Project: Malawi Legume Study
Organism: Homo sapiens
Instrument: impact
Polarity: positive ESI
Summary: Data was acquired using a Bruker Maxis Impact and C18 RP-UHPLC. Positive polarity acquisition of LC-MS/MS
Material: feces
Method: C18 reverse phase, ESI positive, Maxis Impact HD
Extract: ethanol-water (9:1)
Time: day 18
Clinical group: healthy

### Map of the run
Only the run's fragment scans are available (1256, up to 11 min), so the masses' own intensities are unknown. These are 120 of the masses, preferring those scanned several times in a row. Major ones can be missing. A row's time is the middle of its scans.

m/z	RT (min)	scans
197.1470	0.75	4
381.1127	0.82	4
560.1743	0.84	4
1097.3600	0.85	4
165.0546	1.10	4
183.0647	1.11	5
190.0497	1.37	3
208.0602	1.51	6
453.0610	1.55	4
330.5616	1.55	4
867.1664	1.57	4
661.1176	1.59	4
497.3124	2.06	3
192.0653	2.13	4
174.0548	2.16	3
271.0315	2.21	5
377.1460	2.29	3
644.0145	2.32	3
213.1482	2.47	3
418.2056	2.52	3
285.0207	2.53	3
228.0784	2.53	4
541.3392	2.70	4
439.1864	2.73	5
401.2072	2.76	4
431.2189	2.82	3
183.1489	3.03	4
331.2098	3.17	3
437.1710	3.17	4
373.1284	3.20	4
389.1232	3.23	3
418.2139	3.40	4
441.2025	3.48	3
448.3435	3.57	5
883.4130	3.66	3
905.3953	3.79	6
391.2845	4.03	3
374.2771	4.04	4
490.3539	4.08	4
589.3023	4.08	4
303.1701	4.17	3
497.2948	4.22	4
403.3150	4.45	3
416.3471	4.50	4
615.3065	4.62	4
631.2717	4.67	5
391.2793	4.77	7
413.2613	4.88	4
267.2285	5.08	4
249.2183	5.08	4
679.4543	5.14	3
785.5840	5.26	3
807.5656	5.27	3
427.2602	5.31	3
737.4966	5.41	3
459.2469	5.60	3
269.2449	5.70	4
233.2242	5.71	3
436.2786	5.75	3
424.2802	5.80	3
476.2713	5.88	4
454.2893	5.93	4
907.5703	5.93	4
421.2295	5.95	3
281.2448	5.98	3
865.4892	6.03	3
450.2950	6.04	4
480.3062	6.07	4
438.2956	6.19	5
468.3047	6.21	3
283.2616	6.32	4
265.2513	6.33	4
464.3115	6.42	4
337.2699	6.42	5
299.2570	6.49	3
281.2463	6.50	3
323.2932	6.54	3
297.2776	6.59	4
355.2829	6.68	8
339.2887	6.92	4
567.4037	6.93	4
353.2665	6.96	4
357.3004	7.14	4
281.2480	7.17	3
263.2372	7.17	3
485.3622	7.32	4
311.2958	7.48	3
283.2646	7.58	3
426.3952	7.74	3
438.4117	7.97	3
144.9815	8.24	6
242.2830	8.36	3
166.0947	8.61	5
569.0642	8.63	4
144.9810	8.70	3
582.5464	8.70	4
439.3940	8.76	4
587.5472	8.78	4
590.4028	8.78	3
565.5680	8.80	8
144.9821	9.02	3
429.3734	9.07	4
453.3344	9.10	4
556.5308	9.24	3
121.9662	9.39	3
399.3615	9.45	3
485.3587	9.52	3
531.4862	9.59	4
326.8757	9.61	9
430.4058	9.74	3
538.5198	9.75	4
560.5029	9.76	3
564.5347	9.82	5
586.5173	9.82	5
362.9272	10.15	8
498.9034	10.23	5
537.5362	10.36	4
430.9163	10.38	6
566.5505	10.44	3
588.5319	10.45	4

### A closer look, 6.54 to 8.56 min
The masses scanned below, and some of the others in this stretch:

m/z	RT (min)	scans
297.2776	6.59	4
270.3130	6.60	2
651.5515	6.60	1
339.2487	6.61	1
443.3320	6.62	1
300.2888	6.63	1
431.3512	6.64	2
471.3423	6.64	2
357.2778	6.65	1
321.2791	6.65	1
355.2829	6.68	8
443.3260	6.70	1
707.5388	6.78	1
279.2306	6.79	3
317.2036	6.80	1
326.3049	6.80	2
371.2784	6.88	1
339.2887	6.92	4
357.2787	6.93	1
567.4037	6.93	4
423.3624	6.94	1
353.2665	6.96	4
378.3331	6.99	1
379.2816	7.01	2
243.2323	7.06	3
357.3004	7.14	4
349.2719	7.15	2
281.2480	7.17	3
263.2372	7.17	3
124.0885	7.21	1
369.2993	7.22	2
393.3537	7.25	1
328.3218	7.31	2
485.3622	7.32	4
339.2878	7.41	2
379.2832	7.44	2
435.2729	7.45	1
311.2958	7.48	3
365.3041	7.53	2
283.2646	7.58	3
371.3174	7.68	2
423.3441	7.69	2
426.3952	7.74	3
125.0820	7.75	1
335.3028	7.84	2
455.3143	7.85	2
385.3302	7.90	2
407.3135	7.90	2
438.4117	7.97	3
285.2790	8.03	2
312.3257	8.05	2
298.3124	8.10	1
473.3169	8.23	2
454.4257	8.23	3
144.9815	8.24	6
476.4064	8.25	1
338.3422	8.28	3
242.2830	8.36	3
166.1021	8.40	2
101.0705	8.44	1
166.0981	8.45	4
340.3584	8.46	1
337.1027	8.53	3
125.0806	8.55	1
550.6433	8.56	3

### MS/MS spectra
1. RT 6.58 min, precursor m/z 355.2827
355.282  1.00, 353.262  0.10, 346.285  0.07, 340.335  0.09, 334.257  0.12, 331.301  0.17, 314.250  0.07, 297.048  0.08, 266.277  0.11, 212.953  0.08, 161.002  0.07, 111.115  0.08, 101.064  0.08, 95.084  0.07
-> Best ion formula, uncertain: C21H39O4+. This scan alone may not settle the call.

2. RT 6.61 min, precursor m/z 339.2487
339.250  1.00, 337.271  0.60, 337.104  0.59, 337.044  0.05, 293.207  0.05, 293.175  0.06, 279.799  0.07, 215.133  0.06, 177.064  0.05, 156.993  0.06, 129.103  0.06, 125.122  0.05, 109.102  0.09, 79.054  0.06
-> Best ion formula, uncertain: C18H36NaO4+. This scan alone may not settle the call.

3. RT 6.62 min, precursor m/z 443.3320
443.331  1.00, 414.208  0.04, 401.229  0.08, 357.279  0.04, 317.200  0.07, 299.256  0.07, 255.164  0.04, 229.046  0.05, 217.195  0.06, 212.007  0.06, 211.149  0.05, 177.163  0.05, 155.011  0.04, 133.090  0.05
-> Best ion formula, uncertain: C23H48NaO6+. This ion alone may not settle the call.

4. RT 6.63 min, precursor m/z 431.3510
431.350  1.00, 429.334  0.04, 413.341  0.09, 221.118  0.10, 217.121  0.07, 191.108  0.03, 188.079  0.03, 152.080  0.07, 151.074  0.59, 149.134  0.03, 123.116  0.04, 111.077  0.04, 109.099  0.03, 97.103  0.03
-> Ion C28H47O3+, likely [M+H]+ of C28H46O3; structure open.

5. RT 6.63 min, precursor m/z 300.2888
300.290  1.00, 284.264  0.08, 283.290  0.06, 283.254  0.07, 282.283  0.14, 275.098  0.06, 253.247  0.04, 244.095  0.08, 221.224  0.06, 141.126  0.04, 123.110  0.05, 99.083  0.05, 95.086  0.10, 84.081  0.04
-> Best ion formula, uncertain: C18H38NO2+.

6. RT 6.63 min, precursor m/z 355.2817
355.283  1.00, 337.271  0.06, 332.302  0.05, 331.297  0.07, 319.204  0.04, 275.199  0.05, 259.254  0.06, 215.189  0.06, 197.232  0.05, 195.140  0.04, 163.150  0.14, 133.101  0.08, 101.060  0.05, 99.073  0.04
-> Best ion formula, uncertain: C21H39O4+. This scan alone may not settle the call.

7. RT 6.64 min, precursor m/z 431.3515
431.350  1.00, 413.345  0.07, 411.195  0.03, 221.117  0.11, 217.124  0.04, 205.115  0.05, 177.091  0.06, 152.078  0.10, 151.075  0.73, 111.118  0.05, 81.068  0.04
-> Composition C28H47O3+; not identified further. This scan alone may not settle the call.
Peak formulas, by exact mass:
111.118 C8H15+
151.075 C9H11O2+
177.091 C11H13O2+
217.124 C14H17O2+
221.117 C13H17O3+
431.350 C28H47O3+ precursor

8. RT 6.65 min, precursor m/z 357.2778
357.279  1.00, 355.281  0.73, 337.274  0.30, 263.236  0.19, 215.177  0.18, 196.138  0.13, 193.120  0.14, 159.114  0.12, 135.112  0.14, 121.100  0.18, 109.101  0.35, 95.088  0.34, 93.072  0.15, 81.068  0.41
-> Best ion formula, uncertain: C24H37O2+. This scan alone may not settle the call. Much of the strong signal is not assigned to this ion.

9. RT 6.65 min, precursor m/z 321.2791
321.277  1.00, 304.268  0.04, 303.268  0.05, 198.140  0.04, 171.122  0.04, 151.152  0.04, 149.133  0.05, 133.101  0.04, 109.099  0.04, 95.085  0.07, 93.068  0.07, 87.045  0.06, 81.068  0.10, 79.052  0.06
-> Best ion formula, uncertain: C21H37O2+.

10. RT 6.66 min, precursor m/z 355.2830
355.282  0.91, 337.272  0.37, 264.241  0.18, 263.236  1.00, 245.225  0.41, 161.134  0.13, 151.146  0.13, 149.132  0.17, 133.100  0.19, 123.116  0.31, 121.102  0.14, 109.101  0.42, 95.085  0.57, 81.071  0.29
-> Ion C21H39O4+, likely [M+H]+ of C21H38O4; structure open.
Peak formulas, by exact mass:
81.071 C6H9+
95.085 C7H11+
109.101 C8H13+
121.102 C9H13+
123.116 C9H15+
133.100 C10H13+
149.132 C11H17+
245.225 C18H29+
263.236 C18H31O+ (C3H8O3 lost)
337.272 C21H37O3+ (H2O lost)
355.282 C21H39O4+ precursor

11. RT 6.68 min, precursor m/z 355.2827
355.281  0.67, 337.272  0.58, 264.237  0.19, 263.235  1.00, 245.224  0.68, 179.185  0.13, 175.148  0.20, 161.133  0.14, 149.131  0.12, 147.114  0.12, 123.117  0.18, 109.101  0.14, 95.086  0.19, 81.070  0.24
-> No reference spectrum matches. Formula candidates: C19H40NaO4+ 0.16. Losses from the precursor: H2O to 337.272. Small ions: 123.117 C9H15+, 95.086 C7H11+, 81.070 C6H9+.

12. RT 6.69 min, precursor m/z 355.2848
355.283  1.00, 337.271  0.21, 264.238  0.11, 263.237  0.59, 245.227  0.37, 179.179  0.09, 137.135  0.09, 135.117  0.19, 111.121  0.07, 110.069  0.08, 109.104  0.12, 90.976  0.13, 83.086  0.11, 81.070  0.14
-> Likely the lipid MG 18:2 (C21H38O4, [M+H]+).
Peak formulas, by exact mass:
81.070 C6H9+
83.086 C6H11+
135.117 C10H15+
179.179 C13H23+
245.227 C18H29+
263.237 C18H31O+ (C3H8O3 lost)
355.283 C21H39O4+ precursor

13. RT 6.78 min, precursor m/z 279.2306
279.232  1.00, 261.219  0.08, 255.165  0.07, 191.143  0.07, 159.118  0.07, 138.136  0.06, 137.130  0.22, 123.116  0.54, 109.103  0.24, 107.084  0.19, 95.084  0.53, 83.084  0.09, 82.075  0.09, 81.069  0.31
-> Best ion formula, uncertain: C18H31O2+.
Peak formulas, by exact mass:
81.069 C6H9+
95.084 C7H11+
107.084 C8H11+
123.116 C9H15+
191.143 C13H19O+ (C5H12O lost)
279.232 C18H31O2+ precursor

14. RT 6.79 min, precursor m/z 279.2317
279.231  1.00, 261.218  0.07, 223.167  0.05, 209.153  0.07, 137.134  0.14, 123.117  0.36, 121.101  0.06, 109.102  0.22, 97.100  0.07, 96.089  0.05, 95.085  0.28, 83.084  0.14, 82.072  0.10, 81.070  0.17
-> Composition C18H31O2+; not identified further. This scan alone may not settle the call.
Peak formulas, by exact mass:
81.070 C6H9+
95.085 C7H11+
109.102 C8H13+
121.101 C9H13+
123.117 C9H15+
209.153 C13H21O2+ (C5H10 lost)
279.231 C18H31O2+ precursor

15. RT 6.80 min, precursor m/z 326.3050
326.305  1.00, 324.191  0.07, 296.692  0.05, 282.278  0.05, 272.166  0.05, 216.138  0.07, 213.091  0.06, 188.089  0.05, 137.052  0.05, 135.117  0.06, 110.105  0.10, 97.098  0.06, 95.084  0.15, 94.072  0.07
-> Composition C20H40NO2+; not identified further.

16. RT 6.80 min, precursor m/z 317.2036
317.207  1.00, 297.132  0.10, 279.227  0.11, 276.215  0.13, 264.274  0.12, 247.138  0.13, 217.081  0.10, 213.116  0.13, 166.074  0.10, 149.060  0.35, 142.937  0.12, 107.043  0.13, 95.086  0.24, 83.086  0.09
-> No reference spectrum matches. No formula scored well. Small ions: 95.086 C7H11+, 83.086 C6H11+.

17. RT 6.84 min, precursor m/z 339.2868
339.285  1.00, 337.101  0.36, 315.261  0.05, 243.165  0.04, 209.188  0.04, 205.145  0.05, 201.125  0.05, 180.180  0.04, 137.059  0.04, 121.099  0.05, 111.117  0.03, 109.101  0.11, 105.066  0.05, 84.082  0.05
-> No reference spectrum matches. No formula scored well. Small ions: 111.117 C8H15+, 109.101 C8H13+, 84.082 C5H10N+.

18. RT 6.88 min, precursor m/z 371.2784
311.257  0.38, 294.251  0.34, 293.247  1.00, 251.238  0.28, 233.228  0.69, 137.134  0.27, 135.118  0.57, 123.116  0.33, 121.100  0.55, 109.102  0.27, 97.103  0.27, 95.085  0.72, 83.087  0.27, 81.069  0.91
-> Ion C21H39O5+, likely [M+H]+ of C21H38O5; structure open. Class: Fatty Acyls.
Peak formulas, by exact mass:
81.069 C6H9+
95.085 C7H11+
109.102 C8H13+
121.100 C9H13+
123.116 C9H15+
135.118 C10H15+
233.228 C17H29+
251.238 C17H31O+
293.247 C19H33O2+ (C2H6O3 lost)
311.257 C19H35O3+ (C2H4O2 lost)

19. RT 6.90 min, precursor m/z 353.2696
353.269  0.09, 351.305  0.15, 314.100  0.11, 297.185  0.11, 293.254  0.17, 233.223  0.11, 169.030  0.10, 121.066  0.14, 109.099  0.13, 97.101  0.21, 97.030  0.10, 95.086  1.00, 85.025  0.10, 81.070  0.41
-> Comes out with scan 18, and the two masses fit one molecule, C21H38O5, as [M+H]+ there and [M+H-H2O]+ here. That would make the ion C21H37O4+.
Peak formulas, by exact mass:
81.070 C6H9+
95.086 C7H11+
97.030 C5H5O2+
97.101 C7H13+
121.066 C8H9O+
353.269 C21H37O4+ precursor

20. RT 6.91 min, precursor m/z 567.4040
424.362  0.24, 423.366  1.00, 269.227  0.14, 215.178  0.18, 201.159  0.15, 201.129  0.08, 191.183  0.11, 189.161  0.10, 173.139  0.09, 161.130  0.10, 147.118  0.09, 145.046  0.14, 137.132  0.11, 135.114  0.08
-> Composition C36H55O5+; not identified further.

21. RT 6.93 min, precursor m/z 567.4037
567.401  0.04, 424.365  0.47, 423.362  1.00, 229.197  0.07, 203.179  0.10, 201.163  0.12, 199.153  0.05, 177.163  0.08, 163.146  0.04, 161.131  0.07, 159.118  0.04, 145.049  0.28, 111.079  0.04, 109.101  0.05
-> Best ion formula, uncertain: C36H55O5+.
Peak formulas, by exact mass:
109.101 C8H13+
145.049 C6H9O4+
159.118 C12H15+
161.131 C12H17+
177.163 C13H21+
201.163 C15H21+
203.179 C15H23+
423.362 C30H47O+
567.401 C36H55O5+ precursor
Ranked candidates for C36H56O6 [M+H-H2O]+:
CC1=C(O)C(=O)CC(OC2CC(C)(C)CC3C4=CCC5C6(C)CCC(O)C(C)(CO)C6CCC5(C)C4(C)CCC23C)O1 14%
none of these 86%

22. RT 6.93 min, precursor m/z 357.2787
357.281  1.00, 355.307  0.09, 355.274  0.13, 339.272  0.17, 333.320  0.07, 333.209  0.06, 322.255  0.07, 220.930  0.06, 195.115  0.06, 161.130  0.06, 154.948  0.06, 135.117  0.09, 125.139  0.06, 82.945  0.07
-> Best ion formula, uncertain: C24H37O2+.

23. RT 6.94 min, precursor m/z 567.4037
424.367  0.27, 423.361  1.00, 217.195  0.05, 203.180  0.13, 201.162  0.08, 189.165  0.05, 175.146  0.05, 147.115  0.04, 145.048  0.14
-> Best ion formula, uncertain: C36H55O5+. Class: Prenol lipids.
Peak formulas, by exact mass:
145.048 C6H9O4+
203.180 C15H23+
217.195 C16H25+
423.361 C30H47O+
Ranked candidates for C36H56O6 [M+H-H2O]+:
CC1=C(O)C(=O)CC(OC2CC(C)(C)CC3C4=CCC5C6(C)CCC(O)C(C)(CO)C6CCC5(C)C4(C)CCC23C)O1 14%
none of these 86%

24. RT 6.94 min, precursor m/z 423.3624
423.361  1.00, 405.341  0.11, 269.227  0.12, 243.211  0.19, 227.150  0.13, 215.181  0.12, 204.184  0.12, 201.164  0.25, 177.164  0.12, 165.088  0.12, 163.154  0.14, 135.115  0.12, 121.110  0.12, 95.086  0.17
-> Best ion formula, uncertain: C30H47O+.

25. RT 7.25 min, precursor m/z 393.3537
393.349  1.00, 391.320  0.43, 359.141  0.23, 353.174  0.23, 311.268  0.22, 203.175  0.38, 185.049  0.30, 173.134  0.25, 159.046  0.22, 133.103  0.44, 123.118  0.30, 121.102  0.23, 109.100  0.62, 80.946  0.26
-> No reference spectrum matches. No formula scored well. Small ions: 173.134 C13H17+, 121.102 C9H13+.

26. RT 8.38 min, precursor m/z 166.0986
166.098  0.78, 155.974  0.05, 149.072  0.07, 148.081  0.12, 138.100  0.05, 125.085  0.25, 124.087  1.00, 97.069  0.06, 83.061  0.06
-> Ion C8H12N3O+, likely [M+H]+ of C8H11N3O; structure open.
Peak formulas, by exact mass:
83.061 C4H7N2+ (C4H5NO lost)
124.087 C6H10N3+ (C2H2O lost)
149.072 C8H9N2O+ (NH3 lost)
166.098 C8H12N3O+ precursor
Ranked candidates for C8H11N3O [M+H]+:
N-(2,4-diaminophenyl)acetamide, CC(=O)Nc1ccc(N)cc1N 6%
CC(=O)Nc1ccc(C)c(N)n1 (in silico) 5%
CC(=O)Nc1nc(N)ccc1C (in silico) 4%
CC(=O)Nc1cc(C)cc(N)n1 (in silico) 4%
none of these 81%

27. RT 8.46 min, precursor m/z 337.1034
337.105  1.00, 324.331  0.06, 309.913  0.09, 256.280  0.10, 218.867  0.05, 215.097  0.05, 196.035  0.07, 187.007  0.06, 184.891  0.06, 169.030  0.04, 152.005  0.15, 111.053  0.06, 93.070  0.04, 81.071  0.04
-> Best ion formula, uncertain: C18H18NaO5+. This scan alone may not settle the call.

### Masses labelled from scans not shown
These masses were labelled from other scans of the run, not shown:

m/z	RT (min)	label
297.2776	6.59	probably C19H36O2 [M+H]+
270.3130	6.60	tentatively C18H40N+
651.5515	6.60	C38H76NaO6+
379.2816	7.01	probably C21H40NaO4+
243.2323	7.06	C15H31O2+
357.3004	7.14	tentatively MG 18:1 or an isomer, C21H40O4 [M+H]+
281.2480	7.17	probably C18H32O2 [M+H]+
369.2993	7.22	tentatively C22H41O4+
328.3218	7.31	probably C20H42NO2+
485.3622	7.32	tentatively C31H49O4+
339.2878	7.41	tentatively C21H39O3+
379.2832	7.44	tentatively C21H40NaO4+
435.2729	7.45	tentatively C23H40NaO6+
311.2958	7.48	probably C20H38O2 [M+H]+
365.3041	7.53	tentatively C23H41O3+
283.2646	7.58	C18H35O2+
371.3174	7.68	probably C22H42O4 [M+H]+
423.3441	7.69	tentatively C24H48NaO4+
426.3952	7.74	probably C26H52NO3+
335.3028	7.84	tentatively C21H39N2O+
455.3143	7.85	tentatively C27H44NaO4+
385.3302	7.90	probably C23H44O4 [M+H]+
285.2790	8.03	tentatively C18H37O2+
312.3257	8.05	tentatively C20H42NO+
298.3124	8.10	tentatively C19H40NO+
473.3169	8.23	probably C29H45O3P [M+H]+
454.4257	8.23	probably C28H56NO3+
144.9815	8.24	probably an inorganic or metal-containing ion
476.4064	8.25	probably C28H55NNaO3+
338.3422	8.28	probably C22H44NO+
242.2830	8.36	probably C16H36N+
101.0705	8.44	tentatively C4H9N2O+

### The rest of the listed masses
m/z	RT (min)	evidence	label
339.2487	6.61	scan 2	tentatively C18H36NaO4+
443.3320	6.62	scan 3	tentatively C23H48NaO6+
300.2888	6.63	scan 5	tentatively C18H38NO2+
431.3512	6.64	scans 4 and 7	probably C28H46O3 [M+H]+
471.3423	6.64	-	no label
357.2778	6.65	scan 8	tentatively C24H37O2+ (the spectrum may be mixed)
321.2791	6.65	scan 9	tentatively C21H37O2+
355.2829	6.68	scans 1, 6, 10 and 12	likely MG 18:2, C21H38O4 [M+H]+
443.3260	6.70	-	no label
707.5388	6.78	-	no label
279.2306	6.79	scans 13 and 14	tentatively C18H31O2+
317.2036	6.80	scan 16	no label
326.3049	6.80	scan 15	probably C20H40NO2+
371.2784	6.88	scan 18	probably C21H38O5 [M+H]+
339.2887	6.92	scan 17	no label
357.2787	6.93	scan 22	tentatively C24H37O2+
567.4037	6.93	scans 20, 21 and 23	probably C36H55O5+
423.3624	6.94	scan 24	tentatively C30H47O+
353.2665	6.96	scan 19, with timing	probably [M+H-H2O]+ of the molecule that gives 371.2784 (C21H38O5)
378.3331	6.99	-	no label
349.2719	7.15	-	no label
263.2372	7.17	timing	probably [M+H-H2O]+ of the molecule that gives 281.2480 (C18H32O2)
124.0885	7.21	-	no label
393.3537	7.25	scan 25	no label
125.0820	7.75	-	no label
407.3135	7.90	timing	probably [M+Na]+ of the molecule that gives 385.3302 (C23H44O4)
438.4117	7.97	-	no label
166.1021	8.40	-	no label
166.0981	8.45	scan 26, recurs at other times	probably C8H11N3O [M+H]+ (perhaps background, or a peak's tail)
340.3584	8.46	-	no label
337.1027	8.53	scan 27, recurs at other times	tentatively C18H18NaO5+ (perhaps background, or a peak's tail)
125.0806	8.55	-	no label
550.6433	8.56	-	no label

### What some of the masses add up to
- At 6.88 min, 2 masses probably come from one molecule, C21H38O5: 371.2784 [M+H]+ and 353.2665 [M+H-H2O]+.
- At 7.17 min, 2 masses probably come from one molecule, C18H32O2: 281.2480 [M+H]+ and 263.2372 [M+H-H2O]+.
- At 7.90 min, 2 masses probably come from one molecule, C23H44O4: 385.3302 [M+H]+ and 407.3135 [M+Na]+.